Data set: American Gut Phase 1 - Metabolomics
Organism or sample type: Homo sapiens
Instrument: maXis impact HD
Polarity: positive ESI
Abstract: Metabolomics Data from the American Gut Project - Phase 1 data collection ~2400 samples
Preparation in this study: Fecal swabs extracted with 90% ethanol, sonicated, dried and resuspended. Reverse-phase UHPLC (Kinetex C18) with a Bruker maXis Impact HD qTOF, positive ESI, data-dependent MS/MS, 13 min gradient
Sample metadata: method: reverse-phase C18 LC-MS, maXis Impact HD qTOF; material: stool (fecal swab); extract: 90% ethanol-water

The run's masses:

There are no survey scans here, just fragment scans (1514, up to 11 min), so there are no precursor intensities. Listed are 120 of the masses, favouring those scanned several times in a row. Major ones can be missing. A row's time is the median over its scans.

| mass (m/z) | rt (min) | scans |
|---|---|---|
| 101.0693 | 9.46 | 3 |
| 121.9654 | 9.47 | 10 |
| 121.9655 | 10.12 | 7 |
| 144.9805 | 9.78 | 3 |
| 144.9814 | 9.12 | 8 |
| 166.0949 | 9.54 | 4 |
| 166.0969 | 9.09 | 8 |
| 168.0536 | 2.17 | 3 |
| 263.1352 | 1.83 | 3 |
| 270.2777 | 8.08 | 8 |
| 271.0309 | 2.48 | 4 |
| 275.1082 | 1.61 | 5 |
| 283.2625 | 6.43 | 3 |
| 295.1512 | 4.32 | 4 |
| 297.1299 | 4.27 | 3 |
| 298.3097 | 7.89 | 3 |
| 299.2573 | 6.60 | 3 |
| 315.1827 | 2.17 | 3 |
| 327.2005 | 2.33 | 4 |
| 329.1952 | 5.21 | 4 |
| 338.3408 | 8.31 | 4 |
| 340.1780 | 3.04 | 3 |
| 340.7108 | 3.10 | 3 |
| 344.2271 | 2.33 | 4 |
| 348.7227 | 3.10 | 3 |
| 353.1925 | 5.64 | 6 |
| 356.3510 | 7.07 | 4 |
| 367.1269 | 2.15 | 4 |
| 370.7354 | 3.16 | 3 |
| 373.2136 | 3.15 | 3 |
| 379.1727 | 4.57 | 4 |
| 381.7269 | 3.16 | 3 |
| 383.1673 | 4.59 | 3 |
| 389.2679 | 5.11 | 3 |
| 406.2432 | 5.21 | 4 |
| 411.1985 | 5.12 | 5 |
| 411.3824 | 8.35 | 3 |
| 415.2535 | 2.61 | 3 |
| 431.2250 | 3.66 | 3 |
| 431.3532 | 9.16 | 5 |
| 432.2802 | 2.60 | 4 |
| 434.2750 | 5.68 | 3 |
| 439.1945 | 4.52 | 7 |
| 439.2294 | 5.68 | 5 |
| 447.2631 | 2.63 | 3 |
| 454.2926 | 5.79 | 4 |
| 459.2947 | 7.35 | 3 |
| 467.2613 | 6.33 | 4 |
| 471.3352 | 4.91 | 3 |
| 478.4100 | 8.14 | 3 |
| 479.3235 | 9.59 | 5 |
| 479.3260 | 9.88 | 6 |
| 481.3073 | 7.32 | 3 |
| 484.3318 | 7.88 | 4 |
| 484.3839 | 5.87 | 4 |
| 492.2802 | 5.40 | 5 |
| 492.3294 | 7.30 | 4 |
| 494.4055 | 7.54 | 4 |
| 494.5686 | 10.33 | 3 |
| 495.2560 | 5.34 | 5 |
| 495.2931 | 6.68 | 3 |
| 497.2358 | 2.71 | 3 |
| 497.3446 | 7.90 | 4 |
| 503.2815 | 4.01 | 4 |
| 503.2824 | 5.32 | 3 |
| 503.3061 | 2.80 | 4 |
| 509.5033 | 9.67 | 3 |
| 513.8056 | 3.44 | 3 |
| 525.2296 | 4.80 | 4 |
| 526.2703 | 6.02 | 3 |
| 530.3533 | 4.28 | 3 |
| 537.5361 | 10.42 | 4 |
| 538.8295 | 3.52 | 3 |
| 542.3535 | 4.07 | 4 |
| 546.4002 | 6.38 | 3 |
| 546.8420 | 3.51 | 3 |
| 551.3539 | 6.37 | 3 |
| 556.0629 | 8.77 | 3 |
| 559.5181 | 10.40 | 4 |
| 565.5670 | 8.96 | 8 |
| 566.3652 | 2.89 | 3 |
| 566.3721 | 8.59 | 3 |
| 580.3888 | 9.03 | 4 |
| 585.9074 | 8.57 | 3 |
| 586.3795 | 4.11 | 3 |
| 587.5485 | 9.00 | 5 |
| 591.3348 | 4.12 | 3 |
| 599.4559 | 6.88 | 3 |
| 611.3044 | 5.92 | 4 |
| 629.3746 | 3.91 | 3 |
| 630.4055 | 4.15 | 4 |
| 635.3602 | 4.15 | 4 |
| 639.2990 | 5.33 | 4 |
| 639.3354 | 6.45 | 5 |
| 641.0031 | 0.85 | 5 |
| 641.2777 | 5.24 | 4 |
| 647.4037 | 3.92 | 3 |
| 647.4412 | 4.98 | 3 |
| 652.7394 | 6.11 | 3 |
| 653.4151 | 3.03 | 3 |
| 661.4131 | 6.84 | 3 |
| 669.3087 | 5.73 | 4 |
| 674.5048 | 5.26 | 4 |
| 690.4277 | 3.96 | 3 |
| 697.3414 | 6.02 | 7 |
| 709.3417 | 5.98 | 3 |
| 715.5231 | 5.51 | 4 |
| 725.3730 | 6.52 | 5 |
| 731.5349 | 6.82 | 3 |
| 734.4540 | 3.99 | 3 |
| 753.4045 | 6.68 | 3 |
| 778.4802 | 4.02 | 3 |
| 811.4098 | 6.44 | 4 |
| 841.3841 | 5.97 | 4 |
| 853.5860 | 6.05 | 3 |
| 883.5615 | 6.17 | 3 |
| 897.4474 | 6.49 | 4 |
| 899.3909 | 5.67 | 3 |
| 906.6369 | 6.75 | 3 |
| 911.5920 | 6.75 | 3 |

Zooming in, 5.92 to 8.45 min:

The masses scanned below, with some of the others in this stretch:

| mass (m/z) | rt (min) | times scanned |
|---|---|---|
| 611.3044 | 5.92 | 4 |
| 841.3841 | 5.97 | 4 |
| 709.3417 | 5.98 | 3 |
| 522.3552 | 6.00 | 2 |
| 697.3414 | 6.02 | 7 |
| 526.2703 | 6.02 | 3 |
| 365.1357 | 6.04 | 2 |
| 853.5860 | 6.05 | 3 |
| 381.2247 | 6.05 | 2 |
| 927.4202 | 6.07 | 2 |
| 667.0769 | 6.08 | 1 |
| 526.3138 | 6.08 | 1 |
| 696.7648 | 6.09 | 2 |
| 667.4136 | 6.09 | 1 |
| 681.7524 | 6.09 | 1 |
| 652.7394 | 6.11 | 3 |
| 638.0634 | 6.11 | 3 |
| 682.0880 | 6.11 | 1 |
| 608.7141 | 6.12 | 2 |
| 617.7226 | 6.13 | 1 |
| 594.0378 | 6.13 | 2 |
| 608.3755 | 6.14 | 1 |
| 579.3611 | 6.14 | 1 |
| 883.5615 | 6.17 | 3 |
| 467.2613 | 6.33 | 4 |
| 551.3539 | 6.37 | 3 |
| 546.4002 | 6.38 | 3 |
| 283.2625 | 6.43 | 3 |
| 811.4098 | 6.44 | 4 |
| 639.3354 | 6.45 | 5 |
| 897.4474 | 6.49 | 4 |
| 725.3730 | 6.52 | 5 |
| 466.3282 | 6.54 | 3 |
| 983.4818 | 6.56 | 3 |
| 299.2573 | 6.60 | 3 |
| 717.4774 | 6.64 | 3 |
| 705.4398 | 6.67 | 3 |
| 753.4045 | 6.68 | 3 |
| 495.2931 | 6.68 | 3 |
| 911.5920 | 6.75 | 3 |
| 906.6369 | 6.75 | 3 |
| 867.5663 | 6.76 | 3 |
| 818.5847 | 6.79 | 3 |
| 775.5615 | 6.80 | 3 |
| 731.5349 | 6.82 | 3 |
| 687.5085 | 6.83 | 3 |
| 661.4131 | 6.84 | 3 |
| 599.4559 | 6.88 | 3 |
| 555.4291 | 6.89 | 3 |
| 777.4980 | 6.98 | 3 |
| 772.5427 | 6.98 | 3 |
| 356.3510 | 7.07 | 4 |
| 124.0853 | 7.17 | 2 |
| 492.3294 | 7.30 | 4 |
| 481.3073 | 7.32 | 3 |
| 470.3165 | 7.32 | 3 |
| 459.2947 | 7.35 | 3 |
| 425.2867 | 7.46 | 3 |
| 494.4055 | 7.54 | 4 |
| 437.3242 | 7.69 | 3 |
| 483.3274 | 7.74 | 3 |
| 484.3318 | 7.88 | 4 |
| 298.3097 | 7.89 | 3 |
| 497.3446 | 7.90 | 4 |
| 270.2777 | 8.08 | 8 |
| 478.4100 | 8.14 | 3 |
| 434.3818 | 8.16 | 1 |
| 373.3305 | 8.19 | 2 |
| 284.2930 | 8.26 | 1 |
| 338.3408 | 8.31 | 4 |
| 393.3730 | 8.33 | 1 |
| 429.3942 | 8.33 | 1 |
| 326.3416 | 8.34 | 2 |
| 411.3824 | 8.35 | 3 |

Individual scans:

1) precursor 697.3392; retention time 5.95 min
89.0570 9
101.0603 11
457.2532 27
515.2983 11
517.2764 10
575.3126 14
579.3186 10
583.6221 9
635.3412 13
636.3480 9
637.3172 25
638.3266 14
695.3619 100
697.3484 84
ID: Precursor loses C2H4O2 to 637.3172, C6H12O6 to 517.2764. By mass alone: 101.0603 C5H9O2+. Formula: undetermined. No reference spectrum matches.

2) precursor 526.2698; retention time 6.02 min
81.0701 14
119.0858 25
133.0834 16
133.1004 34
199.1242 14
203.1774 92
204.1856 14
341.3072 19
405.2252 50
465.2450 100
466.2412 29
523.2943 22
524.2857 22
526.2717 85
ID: By mass alone: 133.1004 C10H13+, 119.0858 C9H11+, 81.0701 C6H9+. Formula: undetermined. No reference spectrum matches.

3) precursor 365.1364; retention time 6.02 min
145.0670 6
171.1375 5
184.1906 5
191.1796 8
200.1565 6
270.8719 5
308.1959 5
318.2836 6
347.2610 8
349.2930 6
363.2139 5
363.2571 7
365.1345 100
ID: Ion formula probably C20H22NaO5+. This scan alone may not settle the call.

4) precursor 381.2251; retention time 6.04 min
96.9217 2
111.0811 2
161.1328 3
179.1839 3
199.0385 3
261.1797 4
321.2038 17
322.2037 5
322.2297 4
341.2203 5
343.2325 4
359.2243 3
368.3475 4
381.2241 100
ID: Ion formula probably C19H34NaO6+. This scan alone may not settle the call.

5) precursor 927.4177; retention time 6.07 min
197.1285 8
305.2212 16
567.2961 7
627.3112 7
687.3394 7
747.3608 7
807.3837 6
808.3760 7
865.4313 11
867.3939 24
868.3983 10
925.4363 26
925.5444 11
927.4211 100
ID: Ion formula probably C43H68NaO20+. This scan alone may not settle the call.

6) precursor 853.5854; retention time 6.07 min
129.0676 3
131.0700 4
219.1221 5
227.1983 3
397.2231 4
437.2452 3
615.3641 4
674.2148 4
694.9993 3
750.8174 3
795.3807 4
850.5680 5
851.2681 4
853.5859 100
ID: Ion formula probably C42H86NaO15+. This ion alone may not settle the call.

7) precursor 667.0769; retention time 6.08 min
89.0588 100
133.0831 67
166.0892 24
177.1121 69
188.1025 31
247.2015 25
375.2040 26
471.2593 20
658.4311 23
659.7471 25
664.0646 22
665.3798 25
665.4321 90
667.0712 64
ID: By mass alone: 89.0588 C4H9O2+. Possible markers: 89.0588 (polyethylene glycol unit). Formula: undetermined. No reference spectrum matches.

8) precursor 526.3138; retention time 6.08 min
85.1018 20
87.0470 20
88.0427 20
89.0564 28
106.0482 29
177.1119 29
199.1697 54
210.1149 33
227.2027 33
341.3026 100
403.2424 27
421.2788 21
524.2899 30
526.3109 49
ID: Likely the lipid LPS 18:0 (C24H48NO9P, [M+H]+).
Assigned peaks: 85.1018: C6H13+; 199.1697: C12H23O2+; 341.3026: C21H41O3+ (C3H8NO6P lost); 403.2424: C17H40O8P+ (C7H9NO lost); 526.3109: C24H49NO9P+ precursor

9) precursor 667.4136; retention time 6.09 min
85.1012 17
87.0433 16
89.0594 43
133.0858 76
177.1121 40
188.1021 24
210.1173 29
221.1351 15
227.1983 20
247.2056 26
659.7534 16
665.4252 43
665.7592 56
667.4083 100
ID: By mass alone: 89.0594 C4H9O2+, 87.0433 C4H7O2+, 85.1012 C6H13+. Possible markers: 89.0594 (polyethylene glycol unit). Formula: undetermined. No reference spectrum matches.

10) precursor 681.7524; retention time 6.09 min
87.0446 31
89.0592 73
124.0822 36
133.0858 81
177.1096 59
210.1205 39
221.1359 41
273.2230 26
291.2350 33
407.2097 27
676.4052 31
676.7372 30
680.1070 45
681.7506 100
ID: By mass alone: 89.0592 C4H9O2+, 87.0446 C4H7O2+. Possible markers: 89.0592 (polyethylene glycol unit). Formula: undetermined. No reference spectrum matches.

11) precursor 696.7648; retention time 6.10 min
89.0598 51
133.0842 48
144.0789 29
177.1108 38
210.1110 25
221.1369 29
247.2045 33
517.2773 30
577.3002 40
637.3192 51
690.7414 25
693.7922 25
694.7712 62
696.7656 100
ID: By mass alone: 89.0598 C4H9O2+. Possible markers: 89.0598 (polyethylene glycol unit). Formula: undetermined. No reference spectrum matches.

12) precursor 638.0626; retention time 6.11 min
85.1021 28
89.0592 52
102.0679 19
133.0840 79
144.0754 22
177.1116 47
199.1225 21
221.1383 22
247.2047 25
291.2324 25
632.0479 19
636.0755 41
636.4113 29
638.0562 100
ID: By mass alone: 89.0592 C4H9O2+. Possible markers: 89.0592 (polyethylene glycol unit). Formula: undetermined. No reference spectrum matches.

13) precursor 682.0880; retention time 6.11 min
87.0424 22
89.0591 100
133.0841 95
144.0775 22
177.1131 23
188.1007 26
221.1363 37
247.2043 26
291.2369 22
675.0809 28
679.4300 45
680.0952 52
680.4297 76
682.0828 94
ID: By mass alone: 89.0591 C4H9O2+. Possible markers: 89.0591 (polyethylene glycol unit). Formula: undetermined. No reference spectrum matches.

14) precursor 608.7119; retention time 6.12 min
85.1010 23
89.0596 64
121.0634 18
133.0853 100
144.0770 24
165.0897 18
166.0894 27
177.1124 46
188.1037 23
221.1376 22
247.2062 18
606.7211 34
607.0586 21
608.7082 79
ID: By mass alone: 89.0596 C4H9O2+, 85.1010 C6H13+. Possible markers: 89.0596 (polyethylene glycol unit). Formula: undetermined. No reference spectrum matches.

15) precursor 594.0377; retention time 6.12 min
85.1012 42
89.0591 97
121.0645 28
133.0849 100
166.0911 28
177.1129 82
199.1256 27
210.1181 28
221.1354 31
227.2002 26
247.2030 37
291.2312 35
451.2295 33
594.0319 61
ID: By mass alone: 89.0591 C4H9O2+, 85.1012 C6H13+. Possible markers: 89.0591 (polyethylene glycol unit). Formula: undetermined. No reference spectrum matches.

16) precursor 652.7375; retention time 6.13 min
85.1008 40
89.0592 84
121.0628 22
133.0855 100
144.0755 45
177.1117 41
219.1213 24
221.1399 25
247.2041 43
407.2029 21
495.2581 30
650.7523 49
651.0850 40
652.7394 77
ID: By mass alone: 144.0755 C5H10N3O2+, 89.0592 C4H9O2+, 85.1008 C6H13+. Possible markers: 89.0592 (polyethylene glycol unit). Formula: undetermined. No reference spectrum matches.

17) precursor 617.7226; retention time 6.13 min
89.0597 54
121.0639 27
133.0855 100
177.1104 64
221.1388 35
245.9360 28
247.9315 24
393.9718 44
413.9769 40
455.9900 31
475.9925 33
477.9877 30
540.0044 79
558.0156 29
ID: By mass alone: 89.0597 C4H9O2+. Possible markers: 89.0597 (polyethylene glycol unit). Formula: undetermined. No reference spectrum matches.

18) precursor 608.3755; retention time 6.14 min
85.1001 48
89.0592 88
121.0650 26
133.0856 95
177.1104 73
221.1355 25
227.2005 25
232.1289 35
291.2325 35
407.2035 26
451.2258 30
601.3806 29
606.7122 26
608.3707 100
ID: By mass alone: 121.0650 C8H9O+, 89.0592 C4H9O2+, 85.1001 C6H13+. Possible markers: 89.0592 (polyethylene glycol unit). Formula: undetermined. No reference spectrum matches.

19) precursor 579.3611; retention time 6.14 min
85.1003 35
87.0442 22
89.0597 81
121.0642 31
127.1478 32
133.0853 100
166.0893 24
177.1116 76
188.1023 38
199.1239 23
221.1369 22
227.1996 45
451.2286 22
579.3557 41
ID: By mass alone: 127.1478 C9H19+, 89.0597 C4H9O2+, 87.0442 C4H7O2+, 85.1003 C6H13+. Possible markers: 89.0597 (polyethylene glycol unit). Formula: undetermined. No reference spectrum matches.

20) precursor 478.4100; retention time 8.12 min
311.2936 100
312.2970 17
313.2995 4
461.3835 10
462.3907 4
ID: Ion formula C26H56NO6+; adduct and structure open. Some main peaks are unassigned, so the spectrum may be mixed.

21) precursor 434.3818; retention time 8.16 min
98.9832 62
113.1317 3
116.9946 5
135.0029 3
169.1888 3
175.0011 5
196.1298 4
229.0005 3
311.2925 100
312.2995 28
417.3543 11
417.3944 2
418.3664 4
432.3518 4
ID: Ion formula C24H52NO5+; adduct and structure open. Some main peaks are unassigned, so the spectrum may be mixed.

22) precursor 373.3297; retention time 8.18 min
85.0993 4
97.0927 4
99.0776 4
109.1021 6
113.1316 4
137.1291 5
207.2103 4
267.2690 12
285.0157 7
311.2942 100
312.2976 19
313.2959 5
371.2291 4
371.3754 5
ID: Likely formula C22H44O4 ([M+H]+, ion C22H45O4+). This scan alone may not settle the call.
Assigned peaks: 267.2690: C18H35O+ (C4H10O3 lost); 311.2942: C20H39O2+ (C2H6O2 lost)
Chance of each structure for C22H44O4 [M+H]+: 2-(2-hydroxyethoxy)ethyl octadecanoate, CCCCCCCCCCCCCCCCCC(=O)OCCOCCO (31%); 2-(2-hydroxyethoxy)ethyl 16-methylheptadecanoate, CC(C)CCCCCCCCCCCCCCC(=O)OCCOCCO (5%); 2-(2-hydroxyethoxy)ethyl 2-octyldecanoate, CCCCCCCCC(CCCCCCCC)C(=O)OCCOCCO (3%); not listed (61%)

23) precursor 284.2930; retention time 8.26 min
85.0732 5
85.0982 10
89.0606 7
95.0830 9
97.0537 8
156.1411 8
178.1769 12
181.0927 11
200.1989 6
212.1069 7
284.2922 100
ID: Ion formula probably C18H38NO+. This scan alone may not settle the call.

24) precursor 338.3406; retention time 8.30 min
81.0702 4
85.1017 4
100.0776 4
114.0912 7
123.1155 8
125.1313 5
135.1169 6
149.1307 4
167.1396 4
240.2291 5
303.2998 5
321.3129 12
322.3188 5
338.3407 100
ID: Likely the lipid FA 22:1 amide (C22H43NO, [M+H]+).

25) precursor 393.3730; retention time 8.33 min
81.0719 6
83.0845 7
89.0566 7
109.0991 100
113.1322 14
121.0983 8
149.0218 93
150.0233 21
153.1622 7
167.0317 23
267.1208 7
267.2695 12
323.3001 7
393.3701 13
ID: Ion formula probably C26H49O2+. This scan alone may not settle the call. Some main peaks are unassigned, so the spectrum may be mixed.

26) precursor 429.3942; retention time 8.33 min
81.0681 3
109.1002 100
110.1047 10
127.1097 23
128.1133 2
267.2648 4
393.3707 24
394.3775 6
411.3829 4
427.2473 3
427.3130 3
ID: Ion formula C26H53O4+; adduct and structure open. This scan alone may not settle the call.
Assigned peaks: 109.1002: C8H13+; 393.3707: C26H49O2+ (2 H2O lost); 411.3829: C26H51O3+ (H2O lost)

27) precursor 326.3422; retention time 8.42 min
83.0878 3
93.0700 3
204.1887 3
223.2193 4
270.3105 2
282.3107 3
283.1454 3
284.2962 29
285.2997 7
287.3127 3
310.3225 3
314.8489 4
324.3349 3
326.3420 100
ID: Ion formula C21H44NO+; adduct and structure open. This scan alone may not settle the call.

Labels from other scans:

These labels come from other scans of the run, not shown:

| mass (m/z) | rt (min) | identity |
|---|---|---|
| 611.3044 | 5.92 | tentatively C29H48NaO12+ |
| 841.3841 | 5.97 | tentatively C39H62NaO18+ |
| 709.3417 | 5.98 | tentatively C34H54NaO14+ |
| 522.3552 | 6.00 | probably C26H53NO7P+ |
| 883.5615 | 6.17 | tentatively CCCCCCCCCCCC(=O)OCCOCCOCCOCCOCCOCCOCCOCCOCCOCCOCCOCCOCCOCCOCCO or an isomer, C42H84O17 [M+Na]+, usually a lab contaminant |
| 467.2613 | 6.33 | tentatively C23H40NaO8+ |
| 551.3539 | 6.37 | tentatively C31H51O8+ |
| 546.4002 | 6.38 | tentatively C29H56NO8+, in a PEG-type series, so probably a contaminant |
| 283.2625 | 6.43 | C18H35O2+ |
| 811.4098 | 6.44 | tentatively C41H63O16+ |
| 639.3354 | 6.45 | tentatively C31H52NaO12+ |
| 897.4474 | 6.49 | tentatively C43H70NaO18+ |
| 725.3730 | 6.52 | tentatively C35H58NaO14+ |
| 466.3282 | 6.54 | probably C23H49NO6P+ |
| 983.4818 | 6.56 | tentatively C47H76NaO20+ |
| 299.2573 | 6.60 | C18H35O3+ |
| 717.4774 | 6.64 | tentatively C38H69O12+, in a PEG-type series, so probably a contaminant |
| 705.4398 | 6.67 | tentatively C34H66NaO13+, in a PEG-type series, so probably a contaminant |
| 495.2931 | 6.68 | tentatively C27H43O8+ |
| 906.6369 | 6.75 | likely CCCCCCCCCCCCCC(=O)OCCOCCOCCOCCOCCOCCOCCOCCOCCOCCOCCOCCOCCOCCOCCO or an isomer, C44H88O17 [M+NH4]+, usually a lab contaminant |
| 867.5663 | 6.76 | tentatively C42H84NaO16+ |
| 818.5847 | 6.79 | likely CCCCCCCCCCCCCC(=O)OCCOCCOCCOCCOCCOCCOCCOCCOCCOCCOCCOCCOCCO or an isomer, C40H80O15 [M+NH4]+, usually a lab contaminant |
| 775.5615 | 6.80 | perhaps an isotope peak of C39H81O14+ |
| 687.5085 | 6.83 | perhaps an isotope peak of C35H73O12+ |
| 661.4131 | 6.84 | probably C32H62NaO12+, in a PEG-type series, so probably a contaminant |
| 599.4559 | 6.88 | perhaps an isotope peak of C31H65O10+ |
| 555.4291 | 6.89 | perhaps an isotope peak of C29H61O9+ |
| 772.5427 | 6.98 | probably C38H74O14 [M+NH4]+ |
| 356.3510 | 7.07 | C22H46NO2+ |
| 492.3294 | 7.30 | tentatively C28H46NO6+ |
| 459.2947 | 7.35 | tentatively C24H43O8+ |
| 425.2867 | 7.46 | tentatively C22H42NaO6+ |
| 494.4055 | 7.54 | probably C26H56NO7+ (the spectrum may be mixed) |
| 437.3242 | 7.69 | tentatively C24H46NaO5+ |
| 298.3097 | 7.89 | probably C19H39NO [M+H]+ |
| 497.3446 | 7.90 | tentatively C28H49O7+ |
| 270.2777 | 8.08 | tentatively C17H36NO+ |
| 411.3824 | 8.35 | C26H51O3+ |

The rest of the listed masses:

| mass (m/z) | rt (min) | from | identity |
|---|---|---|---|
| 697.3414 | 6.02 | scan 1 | no label |
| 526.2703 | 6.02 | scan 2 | no label |
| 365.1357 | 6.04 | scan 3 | tentatively C20H22NaO5+ |
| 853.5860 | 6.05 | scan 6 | tentatively C42H86NaO15+ |
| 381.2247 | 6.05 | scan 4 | tentatively C19H34NaO6+ |
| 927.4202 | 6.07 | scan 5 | tentatively C43H68NaO20+ |
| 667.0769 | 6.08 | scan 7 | no label |
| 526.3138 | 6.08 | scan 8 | likely LPS 18:0, C24H48NO9P [M+H]+ |
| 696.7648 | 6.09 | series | probably an ethoxylated polymer, one of a series with steps of C2H4O |
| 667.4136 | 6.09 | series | probably an ethoxylated polymer, one of a series with steps of C2H4O |
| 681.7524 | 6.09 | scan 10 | no label |
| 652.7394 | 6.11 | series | probably an ethoxylated polymer, one of a series with steps of C2H4O |
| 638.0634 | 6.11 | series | probably an ethoxylated polymer, one of a series with steps of C2H4O |
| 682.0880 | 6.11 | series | probably an ethoxylated polymer, one of a series with steps of C2H4O |
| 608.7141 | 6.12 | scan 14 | no label |
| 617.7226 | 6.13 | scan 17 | no label |
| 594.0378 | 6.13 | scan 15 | no label |
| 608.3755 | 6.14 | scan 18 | no label |
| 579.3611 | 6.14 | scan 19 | no label |
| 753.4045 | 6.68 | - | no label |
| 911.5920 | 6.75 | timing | probably [M+Na]+ of the molecule that gives 906.6369 (C44H88O17), usually a lab contaminant |
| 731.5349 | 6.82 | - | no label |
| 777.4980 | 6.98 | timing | probably [M+Na]+ of the molecule that gives 772.5427 (C38H74O14) |
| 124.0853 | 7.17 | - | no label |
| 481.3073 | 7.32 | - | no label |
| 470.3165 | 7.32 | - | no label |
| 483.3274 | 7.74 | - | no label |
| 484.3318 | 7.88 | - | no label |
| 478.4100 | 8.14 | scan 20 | probably C26H56NO6+ (the spectrum may be mixed) |
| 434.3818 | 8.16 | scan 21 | probably C24H52NO5+ (the spectrum may be mixed) |
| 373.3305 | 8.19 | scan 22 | probably C22H44O4 [M+H]+ |
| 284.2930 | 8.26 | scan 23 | tentatively C18H38NO+ |
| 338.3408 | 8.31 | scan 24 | likely FA 22:1 amide, C22H43NO [M+H]+, usually a lab contaminant |
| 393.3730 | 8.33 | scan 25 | tentatively C26H49O2+ (the spectrum may be mixed) |
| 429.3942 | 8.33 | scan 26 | probably C26H53O4+ |
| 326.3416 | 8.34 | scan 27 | probably C21H44NO+ |

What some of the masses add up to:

- At 6.75 min, 2 masses probably come from one molecule, likely CCCCCCCCCCCCCC(=O)OCCOCCOCCOCCOCCOCCOCCOCCOCCOCCOCCOCCOCCOCCOCCO or an isomer (C44H88O17), usually a lab contaminant: 906.6369 [M+NH4]+ and 911.5920 [M+Na]+.
- At 6.98 min, 2 masses probably come from one molecule, C38H74O14: 772.5427 [M+NH4]+ and 777.4980 [M+Na]+.